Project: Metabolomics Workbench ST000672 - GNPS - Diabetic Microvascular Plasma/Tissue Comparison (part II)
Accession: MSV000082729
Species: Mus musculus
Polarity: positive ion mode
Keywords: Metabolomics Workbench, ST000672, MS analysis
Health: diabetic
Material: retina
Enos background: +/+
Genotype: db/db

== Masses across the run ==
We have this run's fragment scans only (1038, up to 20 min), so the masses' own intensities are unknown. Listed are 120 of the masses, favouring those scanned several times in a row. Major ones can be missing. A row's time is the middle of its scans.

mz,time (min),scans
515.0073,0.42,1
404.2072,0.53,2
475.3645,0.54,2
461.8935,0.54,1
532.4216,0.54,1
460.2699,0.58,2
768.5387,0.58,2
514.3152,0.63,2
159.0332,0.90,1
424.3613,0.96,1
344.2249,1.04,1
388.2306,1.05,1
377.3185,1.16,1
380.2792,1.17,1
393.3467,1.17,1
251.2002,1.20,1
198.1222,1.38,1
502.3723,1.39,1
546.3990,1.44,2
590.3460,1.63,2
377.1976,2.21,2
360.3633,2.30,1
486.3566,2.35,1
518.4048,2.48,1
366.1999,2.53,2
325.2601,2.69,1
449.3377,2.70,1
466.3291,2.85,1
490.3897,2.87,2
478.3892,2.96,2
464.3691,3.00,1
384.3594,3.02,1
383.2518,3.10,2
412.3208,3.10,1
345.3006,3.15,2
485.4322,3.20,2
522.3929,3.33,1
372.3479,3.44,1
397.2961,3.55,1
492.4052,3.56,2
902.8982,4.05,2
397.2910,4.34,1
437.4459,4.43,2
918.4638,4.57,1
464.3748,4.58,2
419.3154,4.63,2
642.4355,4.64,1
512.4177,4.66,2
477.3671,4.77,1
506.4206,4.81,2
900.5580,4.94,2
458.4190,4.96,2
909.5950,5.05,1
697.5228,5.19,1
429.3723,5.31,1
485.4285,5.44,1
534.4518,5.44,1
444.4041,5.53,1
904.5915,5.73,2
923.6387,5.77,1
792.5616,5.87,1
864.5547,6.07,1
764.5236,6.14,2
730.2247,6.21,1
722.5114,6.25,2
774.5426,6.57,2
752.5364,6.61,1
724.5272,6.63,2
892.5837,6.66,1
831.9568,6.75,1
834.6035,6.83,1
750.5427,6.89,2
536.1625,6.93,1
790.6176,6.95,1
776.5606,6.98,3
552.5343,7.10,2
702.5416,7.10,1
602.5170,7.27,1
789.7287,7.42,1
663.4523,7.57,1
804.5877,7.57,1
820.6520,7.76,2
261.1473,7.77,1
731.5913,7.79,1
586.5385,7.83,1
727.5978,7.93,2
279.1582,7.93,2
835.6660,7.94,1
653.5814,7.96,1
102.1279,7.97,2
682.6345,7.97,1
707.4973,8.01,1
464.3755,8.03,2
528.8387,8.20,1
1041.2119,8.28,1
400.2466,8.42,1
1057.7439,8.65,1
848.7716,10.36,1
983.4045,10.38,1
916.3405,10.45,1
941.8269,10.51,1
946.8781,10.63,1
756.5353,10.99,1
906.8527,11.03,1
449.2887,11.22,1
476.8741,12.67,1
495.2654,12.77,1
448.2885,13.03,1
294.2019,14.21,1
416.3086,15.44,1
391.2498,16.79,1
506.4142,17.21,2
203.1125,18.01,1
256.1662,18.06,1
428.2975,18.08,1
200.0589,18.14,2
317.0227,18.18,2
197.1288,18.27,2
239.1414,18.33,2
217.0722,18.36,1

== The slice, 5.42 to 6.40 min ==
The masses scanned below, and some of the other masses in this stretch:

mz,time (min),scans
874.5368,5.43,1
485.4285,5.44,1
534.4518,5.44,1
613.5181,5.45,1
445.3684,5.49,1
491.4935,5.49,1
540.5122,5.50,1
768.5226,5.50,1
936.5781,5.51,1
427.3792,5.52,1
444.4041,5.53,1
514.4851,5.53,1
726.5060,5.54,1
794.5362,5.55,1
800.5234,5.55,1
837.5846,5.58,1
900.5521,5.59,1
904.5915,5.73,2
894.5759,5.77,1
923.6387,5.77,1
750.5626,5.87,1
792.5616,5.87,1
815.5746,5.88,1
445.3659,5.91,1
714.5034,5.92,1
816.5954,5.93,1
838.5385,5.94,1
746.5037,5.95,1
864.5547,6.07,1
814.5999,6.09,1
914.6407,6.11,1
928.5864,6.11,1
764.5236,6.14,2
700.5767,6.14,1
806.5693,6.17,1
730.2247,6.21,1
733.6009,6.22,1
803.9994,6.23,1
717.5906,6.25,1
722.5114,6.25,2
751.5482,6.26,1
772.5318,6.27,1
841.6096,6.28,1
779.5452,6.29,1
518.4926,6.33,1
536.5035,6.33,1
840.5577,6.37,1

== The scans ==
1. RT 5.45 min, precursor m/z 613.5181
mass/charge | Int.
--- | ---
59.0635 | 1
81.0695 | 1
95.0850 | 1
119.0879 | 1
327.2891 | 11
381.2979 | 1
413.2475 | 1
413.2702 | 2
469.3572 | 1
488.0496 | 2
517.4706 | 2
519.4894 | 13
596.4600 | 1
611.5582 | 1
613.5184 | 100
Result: Tentative formulas, best first: C35H69N2O6+, score 0.09. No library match.

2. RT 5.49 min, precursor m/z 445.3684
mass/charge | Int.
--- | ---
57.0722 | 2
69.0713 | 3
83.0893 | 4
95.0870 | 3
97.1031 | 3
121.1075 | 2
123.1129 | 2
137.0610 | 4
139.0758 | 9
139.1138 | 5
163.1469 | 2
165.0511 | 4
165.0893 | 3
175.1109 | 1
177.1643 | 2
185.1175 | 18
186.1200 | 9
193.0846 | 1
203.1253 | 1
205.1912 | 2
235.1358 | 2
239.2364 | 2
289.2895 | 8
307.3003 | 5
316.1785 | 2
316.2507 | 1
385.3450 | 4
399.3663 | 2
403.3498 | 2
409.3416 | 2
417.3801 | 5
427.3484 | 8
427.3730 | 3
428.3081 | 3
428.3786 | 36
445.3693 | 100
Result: Mass differences fit C2H4O2 to 385.3450. By mass alone: 95.0870 C7H11+, 69.0713 C5H9+. No confident formula. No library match.

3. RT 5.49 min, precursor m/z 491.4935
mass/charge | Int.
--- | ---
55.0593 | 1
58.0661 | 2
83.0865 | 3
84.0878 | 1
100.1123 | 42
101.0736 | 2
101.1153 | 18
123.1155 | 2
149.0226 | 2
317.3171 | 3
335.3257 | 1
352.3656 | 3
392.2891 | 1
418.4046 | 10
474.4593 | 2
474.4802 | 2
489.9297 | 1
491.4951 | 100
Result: Fragment formulas: 418.4046 C28H52NO+, 100.1123 C6H14N+. Likely formula C32H62N2O ([M+H]+, ion C32H63N2O+). (p = 0.81).
Candidates for C32H62N2O [M+H]+, with the chance of each:
0.13 CCCCCCCCC=CCCCCCCCCCCCCC(=O)NC1CC(C)(C)NC(C)(C)C1 (in silico)
0.87 something else

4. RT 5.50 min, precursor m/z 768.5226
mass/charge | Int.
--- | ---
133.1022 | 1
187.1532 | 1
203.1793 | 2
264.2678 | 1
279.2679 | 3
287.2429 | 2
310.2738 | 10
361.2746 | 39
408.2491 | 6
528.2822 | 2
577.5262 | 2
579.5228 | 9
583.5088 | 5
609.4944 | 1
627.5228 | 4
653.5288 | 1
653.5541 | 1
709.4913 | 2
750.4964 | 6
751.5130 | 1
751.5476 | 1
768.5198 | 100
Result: Peaks explained: 583.5088 C39H67O3+, 361.2746 C23H37O3+, 310.2738 C19H36NO2+, 279.2679 C19H35O+. Tentatively the lipid PS O-36:5 (C42H74NO9P, [M+H]+). (p = 0.54)

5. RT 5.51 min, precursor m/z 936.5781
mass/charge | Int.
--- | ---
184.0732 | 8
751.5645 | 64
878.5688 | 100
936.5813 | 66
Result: Fragment formulas: 878.5688 C52H81NO8P+, 184.0732 C5H15NO4P+. Probably PS 48:12, C54H82NO10P, as [M+H]+. (p = 0.84)

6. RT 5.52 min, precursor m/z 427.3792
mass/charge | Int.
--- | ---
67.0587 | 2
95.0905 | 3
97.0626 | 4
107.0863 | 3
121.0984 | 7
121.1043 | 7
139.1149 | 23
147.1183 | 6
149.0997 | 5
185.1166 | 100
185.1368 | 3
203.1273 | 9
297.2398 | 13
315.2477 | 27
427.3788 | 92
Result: Likely formula C26H50O4 ([M+H]+, ion C26H51O4+). (p = 0.92). Likely class: Fatty Acyls. This scan alone may not settle the call.
Candidates for C26H50O4 [M+H]+, with the chance of each:
0.06 bis (2ethylhexyl) sebacate, CCCCC(CC)COC(=O)CCCCCCCCC(=O)OCC(CC)CCCC
0.05 Dioctyl sebacate, CCCCCCCCOC(=O)CCCCCCCCC(=O)OCCCCCCCC
0.89 something else

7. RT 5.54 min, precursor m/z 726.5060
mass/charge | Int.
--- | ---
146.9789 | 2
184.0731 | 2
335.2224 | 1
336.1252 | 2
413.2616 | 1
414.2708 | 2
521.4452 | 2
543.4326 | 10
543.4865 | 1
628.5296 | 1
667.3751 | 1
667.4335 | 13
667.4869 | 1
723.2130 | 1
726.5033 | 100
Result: Mass differences fit C3H9N to 667.4335. Probably PC 30:1, C38H74NO8P, as [M+Na]+. This scan alone may not settle the call. (p = 0.89)

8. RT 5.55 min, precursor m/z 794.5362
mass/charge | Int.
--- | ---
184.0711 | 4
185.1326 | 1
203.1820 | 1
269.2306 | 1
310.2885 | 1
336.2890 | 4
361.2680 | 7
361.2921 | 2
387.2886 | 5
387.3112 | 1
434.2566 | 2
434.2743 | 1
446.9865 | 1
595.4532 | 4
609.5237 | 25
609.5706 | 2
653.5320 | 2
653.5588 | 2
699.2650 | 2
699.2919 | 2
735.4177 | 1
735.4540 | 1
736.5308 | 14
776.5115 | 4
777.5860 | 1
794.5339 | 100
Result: Fragment formulas: 434.2566 C24H36NO6+, 387.2886 C25H39O3+, 336.2890 C21H38NO2+. Probably PS O-38:6, C44H76NO9P, as [M+H]+. (p = 0.79)

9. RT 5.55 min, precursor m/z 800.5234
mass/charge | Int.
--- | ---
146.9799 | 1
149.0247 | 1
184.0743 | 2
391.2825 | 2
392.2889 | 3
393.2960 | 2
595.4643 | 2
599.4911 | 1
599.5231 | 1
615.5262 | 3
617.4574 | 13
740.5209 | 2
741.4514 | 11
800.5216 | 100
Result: Mass differences fit C3H9N to 741.4514. Likely formula C44H76NO8P ([M+Na]+, ion C44H76NNaO8P+). (p = 0.70) Likely class: Glycerophospholipids. This scan alone may not settle the call.

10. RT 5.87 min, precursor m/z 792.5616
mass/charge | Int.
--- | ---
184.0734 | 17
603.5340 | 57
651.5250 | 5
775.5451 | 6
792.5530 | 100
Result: Ion formula probably C45H79NO8P+.

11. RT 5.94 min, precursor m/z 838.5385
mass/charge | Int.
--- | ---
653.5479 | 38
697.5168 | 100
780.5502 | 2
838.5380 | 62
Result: Level 3: PE 44:11 | C49H76NO8P | [M+H]+.

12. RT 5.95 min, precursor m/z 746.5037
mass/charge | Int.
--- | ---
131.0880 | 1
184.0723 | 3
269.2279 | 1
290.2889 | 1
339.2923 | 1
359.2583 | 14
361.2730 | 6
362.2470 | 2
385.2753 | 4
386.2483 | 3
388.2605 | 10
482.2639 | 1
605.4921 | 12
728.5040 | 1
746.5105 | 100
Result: Fragments: 728.5040 C43H71NO6P+, 482.2639 C25H41NO6P+, 361.2730 C23H37O3+, 359.2583 C23H35O3+, 269.2279 C20H29+, 184.0723 C5H15NO4P+. Composition C43H73NO7P+; not identified further. (p = 1.00) Likely class: Glycerophospholipids.

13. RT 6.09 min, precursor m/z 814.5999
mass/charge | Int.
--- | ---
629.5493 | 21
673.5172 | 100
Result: Fragments: 673.5172 C38H74O7P+, 629.5493 C41H73O4+. Tentatively the lipid PS 39:1 (C45H86NO10P, [M+H-H2O]+). (p = 0.62)

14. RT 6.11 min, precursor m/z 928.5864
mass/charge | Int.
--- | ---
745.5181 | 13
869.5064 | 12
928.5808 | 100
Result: Composition C47H88NNaO13P+; not identified further. This ion alone may not settle the call. (p = 0.94)

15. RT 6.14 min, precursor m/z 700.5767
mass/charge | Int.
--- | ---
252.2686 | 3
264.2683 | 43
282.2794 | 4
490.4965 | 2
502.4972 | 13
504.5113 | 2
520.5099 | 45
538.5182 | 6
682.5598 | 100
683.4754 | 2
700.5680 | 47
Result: Fragment formulas: 682.5598 C40H76NO7+, 520.5099 C34H66NO2+, 502.4972 C34H64NO+, 264.2683 C18H34N+. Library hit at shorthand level: HexCer 18:1;O2/16:0 | C40H77NO8 | [M+H]+. Belongs to hexosylceramide.

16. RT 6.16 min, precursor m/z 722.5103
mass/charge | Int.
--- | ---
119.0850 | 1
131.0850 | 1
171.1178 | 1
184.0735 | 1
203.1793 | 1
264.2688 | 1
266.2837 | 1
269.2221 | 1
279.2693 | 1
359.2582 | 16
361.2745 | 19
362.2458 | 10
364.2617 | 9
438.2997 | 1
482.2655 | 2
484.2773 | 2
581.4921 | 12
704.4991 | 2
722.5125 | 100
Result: Fragment formulas: 704.4991 C41H71NO6P+, 482.2655 C25H41NO6P+, 361.2745 C23H37O3+, 359.2582 C23H35O3+, 266.2837 C18H36N+, 203.1793 C15H23+. Likely formula C41H72NO7P ([M+H]+, ion C41H73NO7P+). (p = 0.97) Likely class: Glycerophospholipids.

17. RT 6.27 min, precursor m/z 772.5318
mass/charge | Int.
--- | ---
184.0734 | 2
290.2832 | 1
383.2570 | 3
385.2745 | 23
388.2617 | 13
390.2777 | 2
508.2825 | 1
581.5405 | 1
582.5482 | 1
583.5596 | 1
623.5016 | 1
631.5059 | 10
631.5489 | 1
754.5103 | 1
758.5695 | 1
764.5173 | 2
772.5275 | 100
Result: Fragments: 508.2825 C27H43NO6P+, 184.0734 C5H15NO4P+. Composition C45H75NO7P+; not identified further. (p = 1.00) Likely class: Glycerophospholipids.

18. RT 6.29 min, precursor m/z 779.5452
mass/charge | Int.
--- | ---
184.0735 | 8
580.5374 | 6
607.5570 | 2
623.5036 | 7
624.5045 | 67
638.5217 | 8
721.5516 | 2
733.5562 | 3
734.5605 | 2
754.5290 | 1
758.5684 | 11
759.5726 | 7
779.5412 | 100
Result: Mass differences fit C2H8NO4P to 638.5217. Ion formula probably C42H81KN2O6P+. This ion alone may not settle the call. (p = 0.63)

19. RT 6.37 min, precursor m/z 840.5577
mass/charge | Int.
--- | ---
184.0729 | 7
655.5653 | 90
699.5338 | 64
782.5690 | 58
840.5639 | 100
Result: Precursor ion composition C49H79NO8P+; no structure assigned.

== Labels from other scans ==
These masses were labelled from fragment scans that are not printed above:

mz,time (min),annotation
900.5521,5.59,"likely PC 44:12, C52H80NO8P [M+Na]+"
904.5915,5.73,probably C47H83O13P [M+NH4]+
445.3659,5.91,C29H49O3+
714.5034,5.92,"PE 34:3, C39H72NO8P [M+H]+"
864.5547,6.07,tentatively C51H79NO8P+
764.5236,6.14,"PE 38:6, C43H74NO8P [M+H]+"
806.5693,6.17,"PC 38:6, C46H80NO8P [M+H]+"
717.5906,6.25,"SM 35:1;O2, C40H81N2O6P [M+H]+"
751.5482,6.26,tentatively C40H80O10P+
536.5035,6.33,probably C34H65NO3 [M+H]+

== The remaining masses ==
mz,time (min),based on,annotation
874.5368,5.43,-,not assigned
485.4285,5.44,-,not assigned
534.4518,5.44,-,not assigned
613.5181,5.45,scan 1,not assigned
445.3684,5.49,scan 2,not assigned
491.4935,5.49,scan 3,probably C32H62N2O [M+H]+
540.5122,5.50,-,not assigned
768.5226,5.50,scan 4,"tentatively PS O-36:5, C42H74NO9P [M+H]+"
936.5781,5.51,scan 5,"likely PS 48:12, C54H82NO10P [M+H]+"
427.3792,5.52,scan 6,probably C26H50O4 [M+H]+
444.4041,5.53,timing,probably [M+NH4]+ of the molecule that gives 427.3792 (C26H50O4)
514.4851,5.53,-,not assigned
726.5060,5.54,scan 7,"likely PC 30:1, C38H74NO8P [M+Na]+"
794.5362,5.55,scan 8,"likely PS O-38:6, C44H76NO9P [M+H]+"
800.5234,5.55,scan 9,probably C44H76NO8P [M+Na]+
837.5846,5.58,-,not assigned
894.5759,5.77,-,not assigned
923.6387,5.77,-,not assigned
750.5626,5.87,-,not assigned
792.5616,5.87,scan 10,tentatively C45H79NO8P+
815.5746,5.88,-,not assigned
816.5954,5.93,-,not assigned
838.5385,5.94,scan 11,"PE 44:11, C49H76NO8P [M+H]+"
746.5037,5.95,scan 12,C43H73NO7P+
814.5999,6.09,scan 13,"tentatively PS 39:1, C45H86NO10P [M+H-H2O]+"
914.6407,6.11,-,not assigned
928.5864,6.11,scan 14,probably C47H88NNaO13P+
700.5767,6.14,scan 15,"putatively HexCer 18:1;O2/16:0, C40H77NO8 [M+H]+"
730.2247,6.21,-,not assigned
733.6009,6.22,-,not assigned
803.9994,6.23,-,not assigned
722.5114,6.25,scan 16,probably C41H72NO7P [M+H]+
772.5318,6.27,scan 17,C45H75NO7P+
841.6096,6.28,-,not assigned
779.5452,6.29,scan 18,tentatively C42H81KN2O6P+
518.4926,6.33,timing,probably [M+H-H2O]+ of the molecule that gives 536.5035 (C34H65NO3)
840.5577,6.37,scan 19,C49H79NO8P+

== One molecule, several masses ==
- At 5.52 min, 2 masses probably come from one molecule, C26H50O4: 427.3792 [M+H]+ and 444.4041 [M+NH4]+.
- At 6.33 min, 2 masses probably come from one molecule, C34H65NO3: 536.5035 [M+H]+ and 518.4926 [M+H-H2O]+.